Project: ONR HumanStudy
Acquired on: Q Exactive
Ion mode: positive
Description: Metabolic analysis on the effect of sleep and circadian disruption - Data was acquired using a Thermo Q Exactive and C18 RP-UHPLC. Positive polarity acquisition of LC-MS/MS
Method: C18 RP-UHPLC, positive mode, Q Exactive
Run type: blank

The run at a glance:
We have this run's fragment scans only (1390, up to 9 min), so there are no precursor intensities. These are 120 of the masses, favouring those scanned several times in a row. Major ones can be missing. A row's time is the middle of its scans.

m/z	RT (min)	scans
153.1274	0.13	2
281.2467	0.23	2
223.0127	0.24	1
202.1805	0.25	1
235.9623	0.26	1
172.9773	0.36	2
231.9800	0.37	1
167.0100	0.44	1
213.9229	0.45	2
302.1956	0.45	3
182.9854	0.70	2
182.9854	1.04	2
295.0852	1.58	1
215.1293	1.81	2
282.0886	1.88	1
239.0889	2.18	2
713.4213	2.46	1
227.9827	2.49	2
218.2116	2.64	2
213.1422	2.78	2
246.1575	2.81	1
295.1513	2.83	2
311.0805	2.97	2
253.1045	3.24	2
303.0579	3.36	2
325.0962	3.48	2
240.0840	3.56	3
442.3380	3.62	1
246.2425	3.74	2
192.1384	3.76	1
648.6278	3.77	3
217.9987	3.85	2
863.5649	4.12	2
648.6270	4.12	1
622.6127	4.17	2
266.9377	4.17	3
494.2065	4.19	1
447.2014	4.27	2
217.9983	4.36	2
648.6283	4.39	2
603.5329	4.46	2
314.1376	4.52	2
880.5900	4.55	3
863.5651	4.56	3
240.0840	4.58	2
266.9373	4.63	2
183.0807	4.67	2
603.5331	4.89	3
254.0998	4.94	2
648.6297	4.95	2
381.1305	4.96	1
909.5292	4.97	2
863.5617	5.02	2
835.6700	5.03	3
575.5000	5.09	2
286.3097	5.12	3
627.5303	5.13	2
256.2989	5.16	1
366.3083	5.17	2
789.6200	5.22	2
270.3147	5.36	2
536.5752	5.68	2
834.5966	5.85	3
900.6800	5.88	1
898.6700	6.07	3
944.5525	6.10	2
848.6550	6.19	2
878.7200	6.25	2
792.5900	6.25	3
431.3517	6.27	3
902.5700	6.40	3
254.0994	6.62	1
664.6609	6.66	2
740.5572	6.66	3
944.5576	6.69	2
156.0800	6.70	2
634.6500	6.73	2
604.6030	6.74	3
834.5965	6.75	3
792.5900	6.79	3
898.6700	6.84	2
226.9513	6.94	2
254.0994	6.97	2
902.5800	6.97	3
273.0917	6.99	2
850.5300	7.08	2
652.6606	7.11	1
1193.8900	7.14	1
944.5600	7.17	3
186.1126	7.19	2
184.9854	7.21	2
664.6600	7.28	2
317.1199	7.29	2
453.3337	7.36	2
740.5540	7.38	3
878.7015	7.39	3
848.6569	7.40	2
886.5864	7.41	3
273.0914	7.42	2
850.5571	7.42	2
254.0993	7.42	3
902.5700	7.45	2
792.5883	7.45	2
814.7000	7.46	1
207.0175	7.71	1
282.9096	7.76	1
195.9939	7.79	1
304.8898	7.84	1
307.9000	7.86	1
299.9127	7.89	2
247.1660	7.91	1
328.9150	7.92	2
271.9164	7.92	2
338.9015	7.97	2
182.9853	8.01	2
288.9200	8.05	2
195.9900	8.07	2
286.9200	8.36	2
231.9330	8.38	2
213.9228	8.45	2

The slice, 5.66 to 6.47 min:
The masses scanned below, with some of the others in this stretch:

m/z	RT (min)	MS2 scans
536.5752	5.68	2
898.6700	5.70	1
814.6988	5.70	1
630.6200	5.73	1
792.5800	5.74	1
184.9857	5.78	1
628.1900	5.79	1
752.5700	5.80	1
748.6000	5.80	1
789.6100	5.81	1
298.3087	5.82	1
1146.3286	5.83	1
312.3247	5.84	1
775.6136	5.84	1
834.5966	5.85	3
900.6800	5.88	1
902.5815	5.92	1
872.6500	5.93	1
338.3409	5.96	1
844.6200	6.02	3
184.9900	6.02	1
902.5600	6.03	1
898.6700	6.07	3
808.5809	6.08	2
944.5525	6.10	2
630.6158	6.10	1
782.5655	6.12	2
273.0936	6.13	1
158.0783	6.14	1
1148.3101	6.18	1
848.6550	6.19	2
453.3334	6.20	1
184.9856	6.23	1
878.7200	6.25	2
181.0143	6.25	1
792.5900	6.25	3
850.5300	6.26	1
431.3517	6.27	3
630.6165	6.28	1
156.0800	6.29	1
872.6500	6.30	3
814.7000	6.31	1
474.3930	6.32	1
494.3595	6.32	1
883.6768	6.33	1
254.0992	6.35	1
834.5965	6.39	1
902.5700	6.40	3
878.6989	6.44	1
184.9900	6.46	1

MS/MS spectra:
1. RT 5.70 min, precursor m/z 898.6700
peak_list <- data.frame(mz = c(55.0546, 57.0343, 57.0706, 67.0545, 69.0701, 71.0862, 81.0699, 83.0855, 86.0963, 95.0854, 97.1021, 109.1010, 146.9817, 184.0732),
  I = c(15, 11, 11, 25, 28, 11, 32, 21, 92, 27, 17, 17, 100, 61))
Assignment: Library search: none. No confident formula. By mass alone: 95.0854 C7H11+, 86.0963 C5H12N+, 81.0699 C6H9+, 69.0701 C5H9+, 67.0545 C5H7+.

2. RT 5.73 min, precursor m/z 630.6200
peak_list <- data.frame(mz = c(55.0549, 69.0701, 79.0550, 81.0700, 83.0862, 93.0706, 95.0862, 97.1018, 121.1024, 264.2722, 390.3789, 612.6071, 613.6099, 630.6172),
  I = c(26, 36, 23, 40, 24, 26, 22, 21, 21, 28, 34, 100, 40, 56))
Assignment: A weak lead: Cer 42:2;O2, C42H81NO3, [M+H-H2O]+. Estimated probability 0.65.

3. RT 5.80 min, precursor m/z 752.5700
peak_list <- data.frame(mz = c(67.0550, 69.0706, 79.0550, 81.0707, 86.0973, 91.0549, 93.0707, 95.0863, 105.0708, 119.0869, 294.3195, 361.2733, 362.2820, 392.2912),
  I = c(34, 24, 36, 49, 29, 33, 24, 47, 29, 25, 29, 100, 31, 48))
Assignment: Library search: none. No confident formula. By mass alone: 95.0863 C7H11+, 91.0549 C7H7+, 81.0707 C6H9+, 79.0550 C6H7+, 67.0550 C5H7+.

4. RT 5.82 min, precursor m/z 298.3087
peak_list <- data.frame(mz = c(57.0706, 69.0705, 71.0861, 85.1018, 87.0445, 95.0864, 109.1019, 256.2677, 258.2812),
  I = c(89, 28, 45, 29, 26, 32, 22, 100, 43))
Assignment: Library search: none. No confident formula. By mass alone: 95.0864 C7H11+, 85.1018 C6H13+, 71.0861 C5H11+, 69.0705 C5H9+, 57.0706 C4H9+.

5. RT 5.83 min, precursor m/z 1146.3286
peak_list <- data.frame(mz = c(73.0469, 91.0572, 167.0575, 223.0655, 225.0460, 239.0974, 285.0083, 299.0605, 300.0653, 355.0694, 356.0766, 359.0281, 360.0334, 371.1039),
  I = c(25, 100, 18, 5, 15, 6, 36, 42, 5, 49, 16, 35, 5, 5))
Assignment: Reads as siloxane background ion. Estimated probability 0.95.

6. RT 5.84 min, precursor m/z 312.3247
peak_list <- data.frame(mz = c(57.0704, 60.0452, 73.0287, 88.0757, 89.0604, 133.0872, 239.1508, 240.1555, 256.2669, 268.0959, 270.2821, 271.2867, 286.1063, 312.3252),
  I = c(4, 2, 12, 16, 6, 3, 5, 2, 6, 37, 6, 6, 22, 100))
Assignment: Ion formula probably C20H42NO+. This scan alone may not settle the call.

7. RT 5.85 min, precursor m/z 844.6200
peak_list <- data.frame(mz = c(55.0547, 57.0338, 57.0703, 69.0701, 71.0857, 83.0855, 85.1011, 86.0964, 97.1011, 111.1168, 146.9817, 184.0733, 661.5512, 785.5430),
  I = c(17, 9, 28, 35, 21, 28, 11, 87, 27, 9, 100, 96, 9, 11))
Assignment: Ion formula probably C48H88NNaO7P+. Estimated probability 0.89. Class: Glycerophospholipids. Another ion of the same compound would help confirm this.

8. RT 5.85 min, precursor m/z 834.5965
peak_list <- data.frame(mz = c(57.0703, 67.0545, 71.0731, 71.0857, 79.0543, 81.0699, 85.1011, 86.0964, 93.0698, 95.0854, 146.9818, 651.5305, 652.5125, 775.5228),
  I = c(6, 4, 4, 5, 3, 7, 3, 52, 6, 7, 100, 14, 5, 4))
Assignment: Likely formula C46H86NO8P ([M+Na]+, ion C46H86NNaO8P+). Estimated probability 0.83. Class: Glycerophospholipids.

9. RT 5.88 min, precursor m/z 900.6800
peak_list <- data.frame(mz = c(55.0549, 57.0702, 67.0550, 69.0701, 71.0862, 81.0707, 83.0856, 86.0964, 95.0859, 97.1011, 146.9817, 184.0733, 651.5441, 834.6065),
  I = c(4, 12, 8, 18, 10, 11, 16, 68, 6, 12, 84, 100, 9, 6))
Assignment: Ion formula probably C52H96NNaO7P+. Another ion of the same compound would help confirm this. Estimated probability 0.53.

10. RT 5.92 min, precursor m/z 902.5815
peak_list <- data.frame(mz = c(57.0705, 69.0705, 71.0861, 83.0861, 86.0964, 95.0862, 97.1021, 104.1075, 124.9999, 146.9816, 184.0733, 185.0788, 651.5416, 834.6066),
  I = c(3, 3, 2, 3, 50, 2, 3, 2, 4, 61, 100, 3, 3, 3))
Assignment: Ion formula probably C49H86NNaO10P+. Another ion of the same compound would help confirm this. Estimated probability 0.65.

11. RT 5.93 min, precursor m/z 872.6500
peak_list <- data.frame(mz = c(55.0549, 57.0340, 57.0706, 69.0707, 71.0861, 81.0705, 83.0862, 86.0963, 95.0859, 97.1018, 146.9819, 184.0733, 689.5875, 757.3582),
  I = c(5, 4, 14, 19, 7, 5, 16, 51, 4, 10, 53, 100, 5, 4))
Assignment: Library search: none. No confident formula. By mass alone: 97.1018 C7H13+, 86.0963 C5H12N+, 83.0862 C6H11+, 69.0707 C5H9+, 57.0706 C4H9+.

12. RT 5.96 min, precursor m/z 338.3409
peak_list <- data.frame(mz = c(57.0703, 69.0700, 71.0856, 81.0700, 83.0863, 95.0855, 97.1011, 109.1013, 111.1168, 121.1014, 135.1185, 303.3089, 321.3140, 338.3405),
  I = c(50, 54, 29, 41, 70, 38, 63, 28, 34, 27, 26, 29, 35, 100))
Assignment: A weak lead: FA 22:1 amide, C22H43NO, [M+H]+. Estimated probability 0.57.

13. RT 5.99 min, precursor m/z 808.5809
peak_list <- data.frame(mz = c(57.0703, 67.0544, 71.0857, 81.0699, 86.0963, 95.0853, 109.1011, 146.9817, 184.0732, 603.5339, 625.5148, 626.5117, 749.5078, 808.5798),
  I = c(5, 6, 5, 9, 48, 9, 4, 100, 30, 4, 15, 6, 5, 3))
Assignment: Ion formula probably C44H84NNaO8P+. Estimated probability 0.77. Class: Glycerophospholipids.

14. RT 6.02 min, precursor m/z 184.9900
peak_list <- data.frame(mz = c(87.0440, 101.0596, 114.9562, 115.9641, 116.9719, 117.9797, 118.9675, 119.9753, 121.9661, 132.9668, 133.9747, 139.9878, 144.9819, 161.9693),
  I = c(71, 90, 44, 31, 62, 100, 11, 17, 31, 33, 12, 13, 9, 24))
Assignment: Reads as inorganic or metal-containing ion. Estimated probability 0.80.

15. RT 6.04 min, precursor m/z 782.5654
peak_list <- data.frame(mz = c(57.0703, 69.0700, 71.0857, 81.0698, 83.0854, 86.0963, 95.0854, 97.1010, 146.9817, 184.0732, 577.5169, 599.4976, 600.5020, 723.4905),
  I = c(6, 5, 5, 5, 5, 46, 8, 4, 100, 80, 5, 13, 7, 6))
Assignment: Likely formula C42H82NO8P ([M+Na]+, ion C42H82NNaO8P+). Estimated probability 0.74. Class: Glycerophospholipids.

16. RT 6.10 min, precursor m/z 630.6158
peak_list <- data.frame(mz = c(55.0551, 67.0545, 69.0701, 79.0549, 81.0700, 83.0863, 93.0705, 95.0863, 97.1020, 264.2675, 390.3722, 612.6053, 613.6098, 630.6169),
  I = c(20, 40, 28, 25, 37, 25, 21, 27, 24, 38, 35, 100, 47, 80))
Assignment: Level 3: Cer 18:1;O2/24:1 | C42H81NO3 | [M+H-H2O]+.

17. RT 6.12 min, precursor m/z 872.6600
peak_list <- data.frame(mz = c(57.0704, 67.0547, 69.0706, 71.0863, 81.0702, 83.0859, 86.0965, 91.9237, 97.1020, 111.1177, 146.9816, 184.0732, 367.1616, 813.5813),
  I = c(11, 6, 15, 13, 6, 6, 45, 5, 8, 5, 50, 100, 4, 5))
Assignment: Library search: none. No confident formula. By mass alone: 97.1020 C7H13+, 86.0965 C5H12N+, 71.0863 C5H11+, 69.0706 C5H9+, 57.0704 C4H9+.

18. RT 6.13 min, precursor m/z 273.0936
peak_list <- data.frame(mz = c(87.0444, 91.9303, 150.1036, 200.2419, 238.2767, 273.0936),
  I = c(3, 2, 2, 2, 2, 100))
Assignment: Ion formula probably C10H18NaO7+. Another ion of the same compound would help confirm this.

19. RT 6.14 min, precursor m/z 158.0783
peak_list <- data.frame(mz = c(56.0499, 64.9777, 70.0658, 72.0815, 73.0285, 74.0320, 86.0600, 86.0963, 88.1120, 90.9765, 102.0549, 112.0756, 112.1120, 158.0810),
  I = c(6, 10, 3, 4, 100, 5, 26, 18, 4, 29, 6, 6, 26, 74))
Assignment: Ion formula probably C7H12NO3+. Estimated probability 0.82.

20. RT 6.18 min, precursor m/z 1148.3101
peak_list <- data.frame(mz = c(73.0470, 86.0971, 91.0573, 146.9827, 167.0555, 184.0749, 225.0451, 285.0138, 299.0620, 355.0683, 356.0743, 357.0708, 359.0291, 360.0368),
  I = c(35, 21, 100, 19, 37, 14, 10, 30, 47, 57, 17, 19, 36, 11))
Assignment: Reads as siloxane background ion. Estimated probability 0.95.

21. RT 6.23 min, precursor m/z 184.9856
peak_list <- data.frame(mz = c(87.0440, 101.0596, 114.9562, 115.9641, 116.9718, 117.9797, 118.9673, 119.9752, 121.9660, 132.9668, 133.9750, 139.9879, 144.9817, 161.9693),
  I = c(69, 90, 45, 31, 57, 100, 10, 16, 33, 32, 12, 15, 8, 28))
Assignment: Reads as inorganic or metal-containing ion. Estimated probability 0.80.

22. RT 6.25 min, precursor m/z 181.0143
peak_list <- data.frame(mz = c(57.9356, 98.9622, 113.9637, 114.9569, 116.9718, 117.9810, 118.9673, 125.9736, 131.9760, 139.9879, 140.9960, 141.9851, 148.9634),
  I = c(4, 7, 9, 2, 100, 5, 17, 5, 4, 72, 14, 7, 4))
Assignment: Reads as inorganic or metal-containing ion. Estimated probability 0.80.

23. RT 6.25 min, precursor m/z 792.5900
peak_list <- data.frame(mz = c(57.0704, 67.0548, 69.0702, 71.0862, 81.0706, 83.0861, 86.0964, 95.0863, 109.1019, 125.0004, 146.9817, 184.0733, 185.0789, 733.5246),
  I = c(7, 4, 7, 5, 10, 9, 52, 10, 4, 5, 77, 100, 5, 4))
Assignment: Lipid PC O-38:6 (C46H82NO7P, [M+H]+); chains and positions are not fixed. Estimated probability 0.91.

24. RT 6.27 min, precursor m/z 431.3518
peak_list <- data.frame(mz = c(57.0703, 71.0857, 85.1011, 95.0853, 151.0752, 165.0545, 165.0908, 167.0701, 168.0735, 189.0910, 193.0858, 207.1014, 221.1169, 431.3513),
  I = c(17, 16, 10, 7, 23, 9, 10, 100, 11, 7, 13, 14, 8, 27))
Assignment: The ion is C28H47O3+. Estimated probability 0.99. Class: Prenol lipids.

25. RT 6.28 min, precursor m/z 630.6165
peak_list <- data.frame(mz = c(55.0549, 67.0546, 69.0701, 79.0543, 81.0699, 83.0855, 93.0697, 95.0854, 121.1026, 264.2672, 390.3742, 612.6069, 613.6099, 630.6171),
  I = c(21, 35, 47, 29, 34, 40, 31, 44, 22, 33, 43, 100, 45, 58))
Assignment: ceramide; Cer 18:1;O2/24:1; C42H81NO3; [M+H-H2O]+.

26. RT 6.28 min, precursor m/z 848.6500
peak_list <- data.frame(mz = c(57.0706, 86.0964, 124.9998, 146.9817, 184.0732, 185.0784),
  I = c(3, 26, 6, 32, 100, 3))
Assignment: Likely formula C50H90NO7P ([M+H]+, ion C50H91NO7P+). Estimated probability 0.84.

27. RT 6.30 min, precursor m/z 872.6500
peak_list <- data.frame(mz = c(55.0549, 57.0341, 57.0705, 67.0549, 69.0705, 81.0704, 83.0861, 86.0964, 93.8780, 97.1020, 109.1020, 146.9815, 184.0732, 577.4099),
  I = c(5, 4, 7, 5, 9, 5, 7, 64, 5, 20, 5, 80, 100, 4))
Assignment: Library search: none. No confident formula. By mass alone: 97.1020 C7H13+, 86.0964 C5H12N+, 83.0861 C6H11+, 69.0705 C5H9+, 57.0705 C4H9+.

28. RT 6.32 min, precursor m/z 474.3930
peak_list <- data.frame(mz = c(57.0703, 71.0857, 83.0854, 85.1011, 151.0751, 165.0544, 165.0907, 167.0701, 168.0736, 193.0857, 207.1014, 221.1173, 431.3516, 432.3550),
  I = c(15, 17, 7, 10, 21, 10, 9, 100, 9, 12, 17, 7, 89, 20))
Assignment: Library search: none. Tentative formulas, best first: C30H52NO3+ 0.77. The first would be C30H51NO3 as [M+H]+. By mass alone: 85.1011 C6H13+, 83.0854 C6H11+, 71.0857 C5H11+, 57.0703 C4H9+.

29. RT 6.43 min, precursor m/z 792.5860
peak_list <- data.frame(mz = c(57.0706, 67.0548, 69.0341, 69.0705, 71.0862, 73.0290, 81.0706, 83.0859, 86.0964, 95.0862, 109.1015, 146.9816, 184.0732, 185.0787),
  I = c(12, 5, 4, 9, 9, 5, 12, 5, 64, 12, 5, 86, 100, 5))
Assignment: Lipid PC O-38:6 (C46H82NO7P, [M+H]+); chains and positions are not fixed. Estimated probability 0.90.

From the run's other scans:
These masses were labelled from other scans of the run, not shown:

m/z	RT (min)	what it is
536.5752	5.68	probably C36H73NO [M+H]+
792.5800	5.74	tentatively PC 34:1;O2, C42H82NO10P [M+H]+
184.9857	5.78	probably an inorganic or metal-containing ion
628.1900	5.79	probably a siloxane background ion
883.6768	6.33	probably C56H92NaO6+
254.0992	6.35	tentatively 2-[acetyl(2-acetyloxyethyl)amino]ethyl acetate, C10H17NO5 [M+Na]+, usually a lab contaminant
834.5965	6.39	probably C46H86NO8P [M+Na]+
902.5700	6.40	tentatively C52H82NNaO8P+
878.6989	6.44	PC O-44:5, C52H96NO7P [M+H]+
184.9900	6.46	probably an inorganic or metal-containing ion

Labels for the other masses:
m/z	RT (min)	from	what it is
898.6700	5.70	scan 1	not assigned
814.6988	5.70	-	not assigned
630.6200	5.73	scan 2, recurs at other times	tentatively Cer 42:2;O2, C42H81NO3 [M+H-H2O]+ (perhaps background, or a peak's tail)
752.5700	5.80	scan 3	not assigned
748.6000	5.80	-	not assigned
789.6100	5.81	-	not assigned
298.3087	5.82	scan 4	not assigned
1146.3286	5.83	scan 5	probably a siloxane background ion
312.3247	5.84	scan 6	tentatively C20H42NO+
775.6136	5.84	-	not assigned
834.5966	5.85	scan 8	probably C46H86NO8P [M+Na]+
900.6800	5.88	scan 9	tentatively C52H96NNaO7P+
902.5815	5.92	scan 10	tentatively C49H86NNaO10P+
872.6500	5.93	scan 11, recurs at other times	not assigned (perhaps background, or a peak's tail)
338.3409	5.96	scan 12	tentatively FA 22:1 amide, C22H43NO [M+H]+, usually a lab contaminant
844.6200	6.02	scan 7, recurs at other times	tentatively C48H88NNaO7P+ (perhaps background, or a peak's tail)
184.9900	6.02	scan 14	probably an inorganic or metal-containing ion
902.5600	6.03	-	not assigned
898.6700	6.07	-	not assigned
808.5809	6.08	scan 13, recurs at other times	tentatively C44H84NNaO8P+ (perhaps background, or a peak's tail)
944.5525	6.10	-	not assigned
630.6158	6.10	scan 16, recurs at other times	Cer 18:1;O2/24:1, C42H81NO3 [M+H-H2O]+ (perhaps background, or a peak's tail)
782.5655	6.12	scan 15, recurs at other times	probably C42H82NO8P [M+Na]+ (perhaps background, or a peak's tail)
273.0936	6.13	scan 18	tentatively C10H18NaO7+
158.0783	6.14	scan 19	tentatively C7H12NO3+
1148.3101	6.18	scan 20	probably a siloxane background ion
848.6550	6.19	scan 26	probably C50H90NO7P [M+H]+
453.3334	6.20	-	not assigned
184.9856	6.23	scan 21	probably an inorganic or metal-containing ion
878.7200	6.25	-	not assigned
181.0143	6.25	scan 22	probably an inorganic or metal-containing ion
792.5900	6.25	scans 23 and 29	PC O-38:6, C46H82NO7P [M+H]+
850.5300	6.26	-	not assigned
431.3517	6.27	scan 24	C28H47O3+
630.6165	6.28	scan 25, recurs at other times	Cer 18:1;O2/24:1, C42H81NO3 [M+H-H2O]+ (perhaps background, or a peak's tail)
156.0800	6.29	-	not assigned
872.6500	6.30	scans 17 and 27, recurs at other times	not assigned (perhaps background, or a peak's tail)
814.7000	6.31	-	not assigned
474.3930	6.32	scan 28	not assigned
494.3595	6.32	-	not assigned